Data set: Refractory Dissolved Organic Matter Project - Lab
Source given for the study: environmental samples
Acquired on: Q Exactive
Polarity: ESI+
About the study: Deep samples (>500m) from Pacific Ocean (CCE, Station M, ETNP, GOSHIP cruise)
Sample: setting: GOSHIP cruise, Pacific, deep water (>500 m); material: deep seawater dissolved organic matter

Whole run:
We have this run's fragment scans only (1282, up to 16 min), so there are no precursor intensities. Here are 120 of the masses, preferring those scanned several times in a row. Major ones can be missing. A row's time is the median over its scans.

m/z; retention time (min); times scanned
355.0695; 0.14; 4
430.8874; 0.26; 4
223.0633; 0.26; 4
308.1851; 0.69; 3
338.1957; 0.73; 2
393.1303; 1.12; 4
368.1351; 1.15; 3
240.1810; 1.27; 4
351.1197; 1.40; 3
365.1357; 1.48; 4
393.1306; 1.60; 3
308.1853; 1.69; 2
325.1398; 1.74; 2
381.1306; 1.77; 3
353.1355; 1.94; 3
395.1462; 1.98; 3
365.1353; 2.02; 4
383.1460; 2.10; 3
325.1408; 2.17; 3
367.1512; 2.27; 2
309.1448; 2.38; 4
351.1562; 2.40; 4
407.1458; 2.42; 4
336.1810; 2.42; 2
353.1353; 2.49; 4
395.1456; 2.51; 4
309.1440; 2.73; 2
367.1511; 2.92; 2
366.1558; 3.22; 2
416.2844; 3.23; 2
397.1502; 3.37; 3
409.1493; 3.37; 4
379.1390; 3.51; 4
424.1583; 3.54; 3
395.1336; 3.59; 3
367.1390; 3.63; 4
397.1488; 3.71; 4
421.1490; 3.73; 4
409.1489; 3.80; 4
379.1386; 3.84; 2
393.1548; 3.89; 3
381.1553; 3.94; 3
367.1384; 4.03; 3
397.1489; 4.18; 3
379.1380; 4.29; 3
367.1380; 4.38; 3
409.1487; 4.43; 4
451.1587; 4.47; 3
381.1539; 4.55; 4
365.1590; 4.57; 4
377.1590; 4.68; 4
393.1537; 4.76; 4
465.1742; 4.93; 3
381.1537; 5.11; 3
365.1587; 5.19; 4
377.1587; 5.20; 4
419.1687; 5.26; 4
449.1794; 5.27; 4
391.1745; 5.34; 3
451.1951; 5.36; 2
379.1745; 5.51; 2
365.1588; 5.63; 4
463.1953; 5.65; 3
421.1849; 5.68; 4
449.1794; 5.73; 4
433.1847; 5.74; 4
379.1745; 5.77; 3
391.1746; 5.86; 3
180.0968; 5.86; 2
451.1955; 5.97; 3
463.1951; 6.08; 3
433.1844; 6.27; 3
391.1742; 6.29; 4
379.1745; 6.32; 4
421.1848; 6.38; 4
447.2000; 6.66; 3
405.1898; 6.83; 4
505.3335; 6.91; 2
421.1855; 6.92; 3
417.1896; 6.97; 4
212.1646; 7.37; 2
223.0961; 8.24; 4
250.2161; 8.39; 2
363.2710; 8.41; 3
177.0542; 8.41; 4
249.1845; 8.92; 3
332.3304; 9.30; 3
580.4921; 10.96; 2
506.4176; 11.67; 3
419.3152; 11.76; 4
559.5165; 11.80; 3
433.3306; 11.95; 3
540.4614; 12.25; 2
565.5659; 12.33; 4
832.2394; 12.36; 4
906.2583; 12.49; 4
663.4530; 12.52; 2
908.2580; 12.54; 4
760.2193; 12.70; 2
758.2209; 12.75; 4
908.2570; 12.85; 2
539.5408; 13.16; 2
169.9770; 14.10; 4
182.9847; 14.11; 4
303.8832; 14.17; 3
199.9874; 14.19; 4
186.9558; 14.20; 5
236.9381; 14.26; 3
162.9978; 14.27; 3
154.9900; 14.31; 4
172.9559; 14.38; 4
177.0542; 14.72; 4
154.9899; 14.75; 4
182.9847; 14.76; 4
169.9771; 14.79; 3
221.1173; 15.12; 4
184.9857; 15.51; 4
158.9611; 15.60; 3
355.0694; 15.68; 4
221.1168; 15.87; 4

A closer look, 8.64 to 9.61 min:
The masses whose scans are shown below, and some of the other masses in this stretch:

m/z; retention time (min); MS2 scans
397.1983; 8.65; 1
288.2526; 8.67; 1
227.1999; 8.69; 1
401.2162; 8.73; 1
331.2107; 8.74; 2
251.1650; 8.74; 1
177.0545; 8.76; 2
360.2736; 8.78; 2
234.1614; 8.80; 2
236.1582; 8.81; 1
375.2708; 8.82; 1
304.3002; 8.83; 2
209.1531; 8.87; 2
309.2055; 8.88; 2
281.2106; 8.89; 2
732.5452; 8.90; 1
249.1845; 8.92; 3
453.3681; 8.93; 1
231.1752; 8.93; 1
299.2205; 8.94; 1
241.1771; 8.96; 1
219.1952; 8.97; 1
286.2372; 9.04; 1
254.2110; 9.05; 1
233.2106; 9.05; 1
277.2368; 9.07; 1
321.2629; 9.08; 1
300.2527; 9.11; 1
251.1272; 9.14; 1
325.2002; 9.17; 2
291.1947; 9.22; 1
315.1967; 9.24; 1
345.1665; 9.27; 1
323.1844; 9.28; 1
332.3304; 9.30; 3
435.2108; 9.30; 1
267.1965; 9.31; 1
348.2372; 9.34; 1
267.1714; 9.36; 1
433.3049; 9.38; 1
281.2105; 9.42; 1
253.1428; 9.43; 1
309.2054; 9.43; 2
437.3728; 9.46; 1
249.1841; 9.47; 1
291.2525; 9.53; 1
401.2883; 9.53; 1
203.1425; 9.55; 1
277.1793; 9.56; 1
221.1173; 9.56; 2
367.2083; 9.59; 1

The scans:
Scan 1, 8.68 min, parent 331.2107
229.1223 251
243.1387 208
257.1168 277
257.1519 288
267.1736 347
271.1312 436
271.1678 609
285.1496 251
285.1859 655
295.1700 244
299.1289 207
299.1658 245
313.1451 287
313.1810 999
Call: Tentative composition C17H31O6+. A better scan would help confirm this.

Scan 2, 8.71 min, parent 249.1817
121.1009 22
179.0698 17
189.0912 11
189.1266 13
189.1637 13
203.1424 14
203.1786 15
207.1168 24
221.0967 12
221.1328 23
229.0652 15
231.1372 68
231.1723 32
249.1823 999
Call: Ion formula C14H26NaO2+; adduct and structure open. This ion alone may not settle the call.

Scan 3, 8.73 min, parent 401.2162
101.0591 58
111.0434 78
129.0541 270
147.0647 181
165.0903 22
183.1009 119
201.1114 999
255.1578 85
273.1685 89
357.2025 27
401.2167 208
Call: Tentative composition C20H33O8+. Confidence 0.82.
Fragment ions: 101.0591: C5H9O2+ | 111.0434: C6H7O2+ | 129.0541: C6H9O3+ | 147.0647: C6H11O4+ | 183.1009: C10H15O3+ | 201.1114: C10H17O4+ | 255.1578: C14H23O4+ | 273.1685: C14H25O5+ | 401.2167: C20H33O8+ (precursor)

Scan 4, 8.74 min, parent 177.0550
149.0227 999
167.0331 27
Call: [M+H-H2O]+ of C10H10O4; best candidate, uncertain: Monoethyl phthalate, CCOC(=O)c1ccccc1C(=O)O. Confidence 0.57.
Fragment ions: 149.0227: C8H5O3+ loss of C2H4
Candidates for C10H10O4 [M+H-H2O]+, with the chance of each: Monoethyl phthalate, CCOC(=O)c1ccccc1C(=O)O: 0.57 | none of these: 0.43

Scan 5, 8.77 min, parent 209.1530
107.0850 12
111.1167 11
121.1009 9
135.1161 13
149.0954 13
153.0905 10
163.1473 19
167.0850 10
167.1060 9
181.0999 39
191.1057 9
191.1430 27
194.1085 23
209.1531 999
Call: Likely formula C13H20O2 ([M+H]+, ion C13H21O2+). Confidence 0.80.
Fragment ions: 107.0850: C8H11+ | 111.1167: C8H15+ loss of C5H6O2 | 121.1009: C9H13+ loss of C4H8O2 | 135.1161: C10H15+ loss of C3H6O2 | 149.0954: C10H13O+ loss of C3H8O | 153.0905: C9H13O2+ loss of C4H8 | 163.1473: C12H19+ loss of CH2O2 | 167.1060: C10H15O2+ loss of C3H6 | 191.1430: C13H19O+ loss of H2O | 209.1531: C13H21O2+ (precursor)

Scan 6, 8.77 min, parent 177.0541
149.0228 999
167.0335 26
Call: [M+H-H2O]+ of C10H10O4; best candidate, uncertain: Monoethyl phthalate, CCOC(=O)c1ccccc1C(=O)O. Confidence 0.57.
Fragment ions: 149.0228: C8H5O3+ loss of C2H4
Candidates for C10H10O4 [M+H-H2O]+, with the chance of each: Monoethyl phthalate, CCOC(=O)c1ccccc1C(=O)O: 0.57 | none of these: 0.43

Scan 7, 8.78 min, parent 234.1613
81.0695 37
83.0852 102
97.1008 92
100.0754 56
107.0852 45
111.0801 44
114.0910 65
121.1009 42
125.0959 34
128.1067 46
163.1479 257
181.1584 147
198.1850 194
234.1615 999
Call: Tentative composition C12H25ClNO+. Confidence 0.79.
Fragment ions: 81.0695: C6H9+ | 83.0852: C6H11+ | 97.1008: C7H13+ | 100.0754: C5H10NO+ | 107.0852: C8H11+ | 111.0801: C7H11O+ | 114.0910: C6H12NO+ | 121.1009: C9H13+ | 125.0959: C8H13O+ | 128.1067: C7H14NO+ | 198.1850: C12H24NO+ loss of HCl | 234.1615: C12H25ClNO+ (precursor)

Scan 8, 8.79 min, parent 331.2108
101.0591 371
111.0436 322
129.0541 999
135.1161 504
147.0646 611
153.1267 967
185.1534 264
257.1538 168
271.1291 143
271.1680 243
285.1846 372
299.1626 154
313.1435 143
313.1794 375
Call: Tentative composition C17H31O6+. Confidence 0.89.
Fragment ions: 101.0591: C5H9O2+ | 111.0436: C6H7O2+ | 129.0541: C6H9O3+ | 135.1161: C10H15+ | 147.0646: C6H11O4+ | 153.1267: C10H17O+ | 185.1534: C11H21O2+

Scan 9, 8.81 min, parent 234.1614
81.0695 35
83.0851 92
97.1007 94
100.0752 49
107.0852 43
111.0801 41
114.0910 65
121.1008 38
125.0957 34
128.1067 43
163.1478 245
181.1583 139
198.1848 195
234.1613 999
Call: Tentative composition C12H25ClNO+. Confidence 0.79.
Fragment ions: 81.0695: C6H9+ | 83.0851: C6H11+ | 97.1007: C7H13+ | 100.0752: C5H10NO+ | 107.0852: C8H11+ | 111.0801: C7H11O+ | 114.0910: C6H12NO+ | 121.1008: C9H13+ | 125.0957: C8H13O+ | 128.1067: C7H14NO+ | 198.1848: C12H24NO+ loss of HCl | 234.1613: C12H25ClNO+ (precursor)

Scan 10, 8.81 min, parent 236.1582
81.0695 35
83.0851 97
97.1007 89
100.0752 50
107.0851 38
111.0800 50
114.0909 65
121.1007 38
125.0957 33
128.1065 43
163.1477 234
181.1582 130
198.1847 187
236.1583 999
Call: Tentative composition C12H25ClNO+. The selected precursor is its M+2 isotope peak. Confidence 0.76.

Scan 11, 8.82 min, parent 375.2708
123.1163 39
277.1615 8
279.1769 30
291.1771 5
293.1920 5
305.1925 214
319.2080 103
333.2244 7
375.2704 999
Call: Mass differences fit C4H8 to 319.2080. Ranked ion formulas (unconfirmed): C24H39OS+ 0.51. If C24H39OS+: fragment formulas: 319.2080 C20H31OS+, 305.1925 C19H29OS+, 279.1769 C17H27OS+, 123.1163 C9H15+.

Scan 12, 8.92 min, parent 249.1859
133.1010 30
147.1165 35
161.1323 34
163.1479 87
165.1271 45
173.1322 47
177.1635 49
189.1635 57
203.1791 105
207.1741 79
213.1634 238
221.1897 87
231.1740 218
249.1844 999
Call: Mass differences fit H2O to 231.1740, CO to 221.1897, 2 H2O to 213.1634, CH2O2 to 203.1791. Small ions: 173.1322 C13H17+, 165.1271 C11H17O+, 163.1479 C12H19+, 161.1323 C12H17+, 147.1165 C11H15+, 133.1010 C10H13+.

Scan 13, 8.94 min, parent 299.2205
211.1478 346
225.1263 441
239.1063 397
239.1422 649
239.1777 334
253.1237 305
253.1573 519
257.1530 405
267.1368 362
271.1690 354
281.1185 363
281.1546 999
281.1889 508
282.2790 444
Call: No annotation.

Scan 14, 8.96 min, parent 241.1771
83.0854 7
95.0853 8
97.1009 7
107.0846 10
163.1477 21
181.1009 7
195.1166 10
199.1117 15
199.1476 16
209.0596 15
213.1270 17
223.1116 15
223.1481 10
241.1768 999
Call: Likely 8,8-Dimethoxy-2,6-dimethyl-2-octanol, COC(CC(C)CCCC(C)(C)O)OC (C12H26O3, [M+Na]+).

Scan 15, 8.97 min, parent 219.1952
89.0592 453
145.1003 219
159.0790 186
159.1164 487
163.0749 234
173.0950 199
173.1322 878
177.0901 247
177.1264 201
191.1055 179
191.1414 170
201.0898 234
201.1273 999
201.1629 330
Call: Comes out with scan 14, and the two masses fit one molecule, C12H26O3, as [M+Na]+ there and [M+H]+ here. So this ion is probably C12H27O3+.

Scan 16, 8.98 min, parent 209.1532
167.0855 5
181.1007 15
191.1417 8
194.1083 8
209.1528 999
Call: Likely formula C13H20O2 ([M+H]+, ion C13H21O2+).

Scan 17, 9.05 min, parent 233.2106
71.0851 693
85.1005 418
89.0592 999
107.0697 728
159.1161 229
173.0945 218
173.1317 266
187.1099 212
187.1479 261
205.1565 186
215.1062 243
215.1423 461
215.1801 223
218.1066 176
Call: Ion formula C13H29O3+; adduct and structure open. A better scan would help confirm this.

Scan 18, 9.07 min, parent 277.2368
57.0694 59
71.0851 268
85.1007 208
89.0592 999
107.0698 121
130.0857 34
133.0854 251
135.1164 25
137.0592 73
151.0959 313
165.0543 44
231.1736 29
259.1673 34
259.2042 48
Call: [M+H]+ of C15H32O4; best candidate, uncertain: 2-[2-(2-nonoxyethoxy)ethoxy]ethanol, CCCCCCCCCOCCOCCOCCO. Confidence 0.62. Likely class: Organooxygen compounds.
Fragment ions: 57.0694: C4H9+ | 71.0851: C5H11+ | 85.1007: C6H13+ | 107.0698: C4H11O3+ | 151.0959: C6H15O4+
Candidates for C15H32O4 [M+H]+, with the chance of each: 2-[2-(2-nonoxyethoxy)ethoxy]ethanol, CCCCCCCCCOCCOCCOCCO: 0.62 | none of these: 0.38

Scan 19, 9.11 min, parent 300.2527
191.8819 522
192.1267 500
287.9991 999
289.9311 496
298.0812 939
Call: Tentative composition C17H34NO3+.

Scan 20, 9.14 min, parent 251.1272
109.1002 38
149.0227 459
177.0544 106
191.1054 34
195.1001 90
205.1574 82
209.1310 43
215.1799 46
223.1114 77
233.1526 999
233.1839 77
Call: Tentative composition C14H19O4+.

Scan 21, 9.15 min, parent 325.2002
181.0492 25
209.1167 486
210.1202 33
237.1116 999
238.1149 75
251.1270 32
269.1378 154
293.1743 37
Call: Likely formula C18H28O5 ([M+H]+, ion C18H29O5+). Confidence 0.82.
Fragment ions: 209.1167: C12H17O3+ | 237.1116: C13H17O4+ loss of C5H12O | 269.1378: C14H21O5+ loss of C4H8

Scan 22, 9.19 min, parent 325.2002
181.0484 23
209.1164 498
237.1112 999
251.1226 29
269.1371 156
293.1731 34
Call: Likely formula C18H28O5 ([M+H]+, ion C18H29O5+). Confidence 0.83.
Fragment ions: 209.1164: C12H17O3+ | 237.1112: C13H17O4+ loss of C5H12O | 269.1371: C14H21O5+ loss of C4H8

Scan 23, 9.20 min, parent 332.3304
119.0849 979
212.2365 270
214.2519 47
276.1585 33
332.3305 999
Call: [M]+ of C23H42N; probably dodecyl-[(4-ethylphenyl)methyl]-dimethylazanium, CCCCCCCCCCCC[N+](C)(C)Cc1ccc(CC)cc1 or a near isomer. Confidence 0.72. Likely class: Benzene and substituted derivatives.
Fragment ions: 119.0849: C9H11+ | 212.2365: C14H30N+ | 214.2519: C14H32N+ | 332.3305: C23H42N+ (precursor)

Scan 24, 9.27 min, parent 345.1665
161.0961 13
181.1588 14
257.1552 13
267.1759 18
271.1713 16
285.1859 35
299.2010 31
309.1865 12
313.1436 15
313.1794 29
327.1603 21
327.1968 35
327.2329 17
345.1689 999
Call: Not annotated.

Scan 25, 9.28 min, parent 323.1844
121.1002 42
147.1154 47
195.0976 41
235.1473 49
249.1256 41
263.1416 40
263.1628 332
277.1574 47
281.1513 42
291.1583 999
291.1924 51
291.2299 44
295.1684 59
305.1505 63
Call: Mass differences fit CH4O to 291.1583, C2H4O2 to 263.1628. Ranked ion formulas (unconfirmed): C18H27O5+ 0.69. The first would be C18H26O5 as [M+H]+. If C18H27O5+: assigned ions: 291.1583 C17H23O4+, 263.1628 C16H23O3+, 147.1154 C11H15+, 121.1002 C9H13+.

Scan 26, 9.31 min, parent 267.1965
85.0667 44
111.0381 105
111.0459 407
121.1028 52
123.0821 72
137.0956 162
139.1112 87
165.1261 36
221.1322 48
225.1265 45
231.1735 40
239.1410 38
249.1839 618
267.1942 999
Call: Small ions: 139.1112 C9H15O+, 137.0956 C9H13O+.

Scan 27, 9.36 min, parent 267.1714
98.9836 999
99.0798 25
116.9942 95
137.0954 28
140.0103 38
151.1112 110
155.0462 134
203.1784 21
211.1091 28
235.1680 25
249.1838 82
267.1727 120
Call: Likely Tributyl phosphate, CCCCOP(=O)(OCCCC)OCCCC (C12H27O4P, [M+H]+). Confidence 0.81. Likely class: Organic phosphoric acids and derivatives.
Fragment ions: 98.9836: H4O4P+ | 151.1112: C10H15O+ | 155.0462: C4H12O4P+ | 267.1727: C12H28O4P+ (precursor)
Candidates for C12H27O4P [M+H]+, with the chance of each: Tributyl phosphate, CCCCOP(=O)(OCCCC)OCCCC: 0.81 | none of these: 0.19

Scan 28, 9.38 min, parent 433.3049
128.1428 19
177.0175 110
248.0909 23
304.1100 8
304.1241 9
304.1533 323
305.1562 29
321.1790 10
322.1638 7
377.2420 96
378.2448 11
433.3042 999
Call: Likely formula C25H40N2O4 ([M+H]+, ion C25H41N2O4+). Confidence 0.81. Likely class: Benzene and substituted derivatives.
Fragment ions: 128.1428: C8H18N+ | 177.0175: C9H5O4+ | 248.0909: C13H14NO4+ | 304.1533: C17H22NO4+ | 377.2420: C21H33N2O4+ loss of C4H8 | 433.3042: C25H41N2O4+ (precursor)
Candidates for C25H40N2O4 [M+H]+, with the chance of each: CCCCN(CCCC)C(=O)c1cc(C(=O)O)cc(C(=O)N(CCCC)CCCC)c1 (in silico): 0.16 | none of these: 0.84

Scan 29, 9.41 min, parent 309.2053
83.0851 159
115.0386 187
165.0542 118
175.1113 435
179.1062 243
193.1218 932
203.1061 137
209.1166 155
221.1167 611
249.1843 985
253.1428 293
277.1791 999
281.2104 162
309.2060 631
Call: Likely formula C18H28O4 ([M+H]+, ion C18H29O4+). Confidence 0.75.
Fragment ions: 83.0851: C6H11+ | 115.0386: C5H7O3+ | 165.0542: C9H9O3+ | 175.1113: C12H15O+ | 179.1062: C11H15O2+ | 193.1218: C12H17O2+ | 209.1166: C12H17O3+ | 221.1167: C13H17O3+ loss of C5H12O | 249.1843: C16H25O2+ loss of C2H4O2 | 253.1428: C14H21O4+ loss of C4H8 | 277.1791: C17H25O3+ loss of CH4O | 281.2104: C17H29O3+ loss of CO | 309.2060: C18H29O4+ (precursor)

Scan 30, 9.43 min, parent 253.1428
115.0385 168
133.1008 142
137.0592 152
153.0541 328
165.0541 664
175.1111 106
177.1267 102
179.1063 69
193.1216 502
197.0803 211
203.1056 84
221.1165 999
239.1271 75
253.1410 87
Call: Likely formula C14H20O4 ([M+H]+, ion C14H21O4+). Confidence 0.86.
Fragment ions: 115.0385: C5H7O3+ | 133.1008: C10H13+ | 137.0592: C8H9O2+ | 153.0541: C8H9O3+ | 165.0541: C9H9O3+ loss of C5H12O | 175.1111: C12H15O+ loss of C2H6O3 | 177.1267: C12H17O+ loss of C2H4O3 | 179.1063: C11H15O2+ loss of C3H6O2 | 193.1216: C12H17O2+ loss of C2H4O2 | 197.0803: C10H13O4+ loss of C4H8 | 203.1056: C13H15O2+ | 221.1165: C13H17O3+ loss of CH4O | 239.1271: C13H19O4+ loss of CH2 | 253.1410: C14H21O4+ (precursor)

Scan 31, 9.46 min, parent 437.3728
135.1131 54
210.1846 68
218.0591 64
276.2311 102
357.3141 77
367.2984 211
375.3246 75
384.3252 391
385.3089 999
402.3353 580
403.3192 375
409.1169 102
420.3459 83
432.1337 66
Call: Mass differences fit H2O + NH3 to 402.3353. Ranked ion formulas (unconfirmed): C26H49N2O3+ 0.58. The first would be C26H48N2O3 as [M+H]+. If C26H49N2O3+: peaks explained: 420.3459 C26H46NO3+, 402.3353 C26H44NO2+, 384.3252 C26H42NO+, 375.3246 C25H43O2+, 357.3141 C25H41O+, 276.2311 C18H30NO+, 210.1846 C13H24NO+, 135.1131 C5H15N2O2+.

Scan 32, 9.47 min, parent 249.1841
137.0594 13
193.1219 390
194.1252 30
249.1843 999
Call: Likely 3',5'-Bis(tert-butyl)-4'-hydroxyacetophenone, CC(=O)c1cc(C(C)(C)C)c(O)c(C(C)(C)C)c1 (C16H24O2, [M+H]+). Confidence 0.86.
Fragment ions: 193.1219: C12H17O2+ loss of C4H8 | 249.1843: C16H25O2+ (precursor)
Candidates for C16H24O2 [M+H]+, with the chance of each: 3',5'-Bis(tert-butyl)-4'-hydroxyacetophenone, CC(=O)c1cc(C(C)(C)C)c(O)c(C(C)(C)C)c1: 0.86 | 1-(3,5-dibutyl-4-hydroxyphenyl)ethanone, CCCCc1cc(C(C)=O)cc(CCCC)c1O: 0.04 | none of these: 0.10

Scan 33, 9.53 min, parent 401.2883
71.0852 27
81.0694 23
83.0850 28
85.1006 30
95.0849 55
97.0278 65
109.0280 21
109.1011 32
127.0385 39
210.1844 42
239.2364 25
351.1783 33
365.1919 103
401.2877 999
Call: Tentative composition C22H41O6+. Confidence 0.61.
Fragment ions: 71.0852: C5H11+ | 81.0694: C6H9+ | 83.0850: C6H11+ | 85.1006: C6H13+ | 95.0849: C7H11+ | 97.0278: C5H5O2+ | 109.0280: C6H5O2+ | 109.1011: C8H13+ | 127.0385: C6H7O3+ | 239.2364: C16H31O+ | 401.2877: C22H41O6+ (precursor)

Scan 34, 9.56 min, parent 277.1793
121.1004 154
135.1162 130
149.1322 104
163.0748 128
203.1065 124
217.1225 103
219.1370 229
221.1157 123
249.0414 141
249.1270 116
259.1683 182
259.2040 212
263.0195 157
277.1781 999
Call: Likely formula C17H24O3 ([M+H]+, ion C17H25O3+). Confidence 0.84.
Fragment ions: 121.1004: C9H13+ | 135.1162: C10H15+ | 149.1322: C11H17+ | 163.0748: C10H11O2+ | 203.1065: C13H15O2+ loss of C4H10O | 219.1370: C14H19O2+ loss of C3H6O | 221.1157: C13H17O3+ loss of C4H8 | 259.1683: C17H23O2+ loss of H2O | 277.1781: C17H25O3+ (precursor)

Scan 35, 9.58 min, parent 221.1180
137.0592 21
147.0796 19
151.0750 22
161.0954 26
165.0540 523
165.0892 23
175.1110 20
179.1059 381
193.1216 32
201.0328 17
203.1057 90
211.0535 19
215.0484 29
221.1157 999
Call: Likely formula C13H16O3 ([M+H]+, ion C13H17O3+). Confidence 0.79.
Fragment ions: 151.0750: C9H11O2+ loss of C4H6O | 161.0954: C11H13O+ loss of C2H4O2 | 165.0540: C9H9O3+ loss of C4H8 | 179.1059: C11H15O2+ loss of C2H2O | 193.1216: C12H17O2+ loss of CO | 203.1057: C13H15O2+ loss of H2O | 221.1157: C13H17O3+ (precursor)

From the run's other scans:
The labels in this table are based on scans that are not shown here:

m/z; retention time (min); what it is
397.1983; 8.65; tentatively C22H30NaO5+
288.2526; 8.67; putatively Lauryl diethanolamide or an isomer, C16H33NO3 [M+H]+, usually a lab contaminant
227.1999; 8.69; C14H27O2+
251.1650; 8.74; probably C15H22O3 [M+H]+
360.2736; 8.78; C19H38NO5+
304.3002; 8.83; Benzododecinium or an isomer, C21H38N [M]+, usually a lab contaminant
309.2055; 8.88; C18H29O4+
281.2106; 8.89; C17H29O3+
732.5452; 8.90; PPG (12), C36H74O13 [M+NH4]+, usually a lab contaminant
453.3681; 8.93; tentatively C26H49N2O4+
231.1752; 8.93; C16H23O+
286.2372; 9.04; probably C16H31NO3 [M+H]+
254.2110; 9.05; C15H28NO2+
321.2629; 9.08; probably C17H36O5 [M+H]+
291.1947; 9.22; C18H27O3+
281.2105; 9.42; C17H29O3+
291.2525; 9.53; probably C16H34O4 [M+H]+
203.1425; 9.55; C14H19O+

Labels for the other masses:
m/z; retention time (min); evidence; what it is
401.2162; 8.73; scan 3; tentatively C20H33O8+
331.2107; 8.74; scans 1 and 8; tentatively C17H31O6+
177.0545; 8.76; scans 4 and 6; tentatively Monoethyl phthalate, C10H10O4 [M+H-H2O]+, usually a lab contaminant
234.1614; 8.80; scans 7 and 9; tentatively C12H25ClNO+
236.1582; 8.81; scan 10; perhaps an isotope peak of C12H25ClNO+
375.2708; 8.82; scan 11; unknown
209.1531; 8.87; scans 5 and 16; probably C13H20O2 [M+H]+
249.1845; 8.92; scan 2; probably C14H26NaO2+
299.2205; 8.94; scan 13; unknown
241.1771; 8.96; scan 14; likely 8,8-Dimethoxy-2,6-dimethyl-2-octanol, C12H26O3 [M+Na]+
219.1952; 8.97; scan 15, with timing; probably [M+H]+ of the molecule that gives 241.1771 (likely 8,8-Dimethoxy-2,6-dimethyl-2-octanol)
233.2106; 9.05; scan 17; probably C13H29O3+
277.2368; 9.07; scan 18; tentatively 2-[2-(2-nonoxyethoxy)ethoxy]ethanol, C15H32O4 [M+H]+, usually a lab contaminant
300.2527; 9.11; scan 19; tentatively C17H34NO3+
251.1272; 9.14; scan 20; tentatively C14H19O4+
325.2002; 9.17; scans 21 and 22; probably C18H28O5 [M+H]+
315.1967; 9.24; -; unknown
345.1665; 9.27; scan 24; unknown
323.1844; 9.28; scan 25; unknown
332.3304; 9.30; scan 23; likely dodecyl-[(4-ethylphenyl)methyl]-dimethylazanium or an isomer, C23H42N [M]+, usually a lab contaminant
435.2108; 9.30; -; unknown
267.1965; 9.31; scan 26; unknown
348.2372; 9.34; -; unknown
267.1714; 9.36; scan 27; likely Tributyl phosphate, C12H27O4P [M+H]+, usually a lab contaminant
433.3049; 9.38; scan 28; probably C25H40N2O4 [M+H]+
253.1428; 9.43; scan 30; probably C14H20O4 [M+H]+
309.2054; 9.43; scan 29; probably C18H28O4 [M+H]+
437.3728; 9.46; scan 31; unknown
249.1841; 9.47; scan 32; likely 3',5'-Bis(tert-butyl)-4'-hydroxyacetophenone, C16H24O2 [M+H]+, usually a lab contaminant
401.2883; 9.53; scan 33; tentatively C22H41O6+
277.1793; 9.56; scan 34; probably C17H24O3 [M+H]+
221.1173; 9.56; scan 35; probably C13H16O3 [M+H]+
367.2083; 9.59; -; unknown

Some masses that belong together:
- At 8.96 min, 2 masses probably come from one molecule, likely 8,8-Dimethoxy-2,6-dimethyl-2-octanol (C12H26O3): 241.1771 [M+Na]+ and 219.1952 [M+H]+.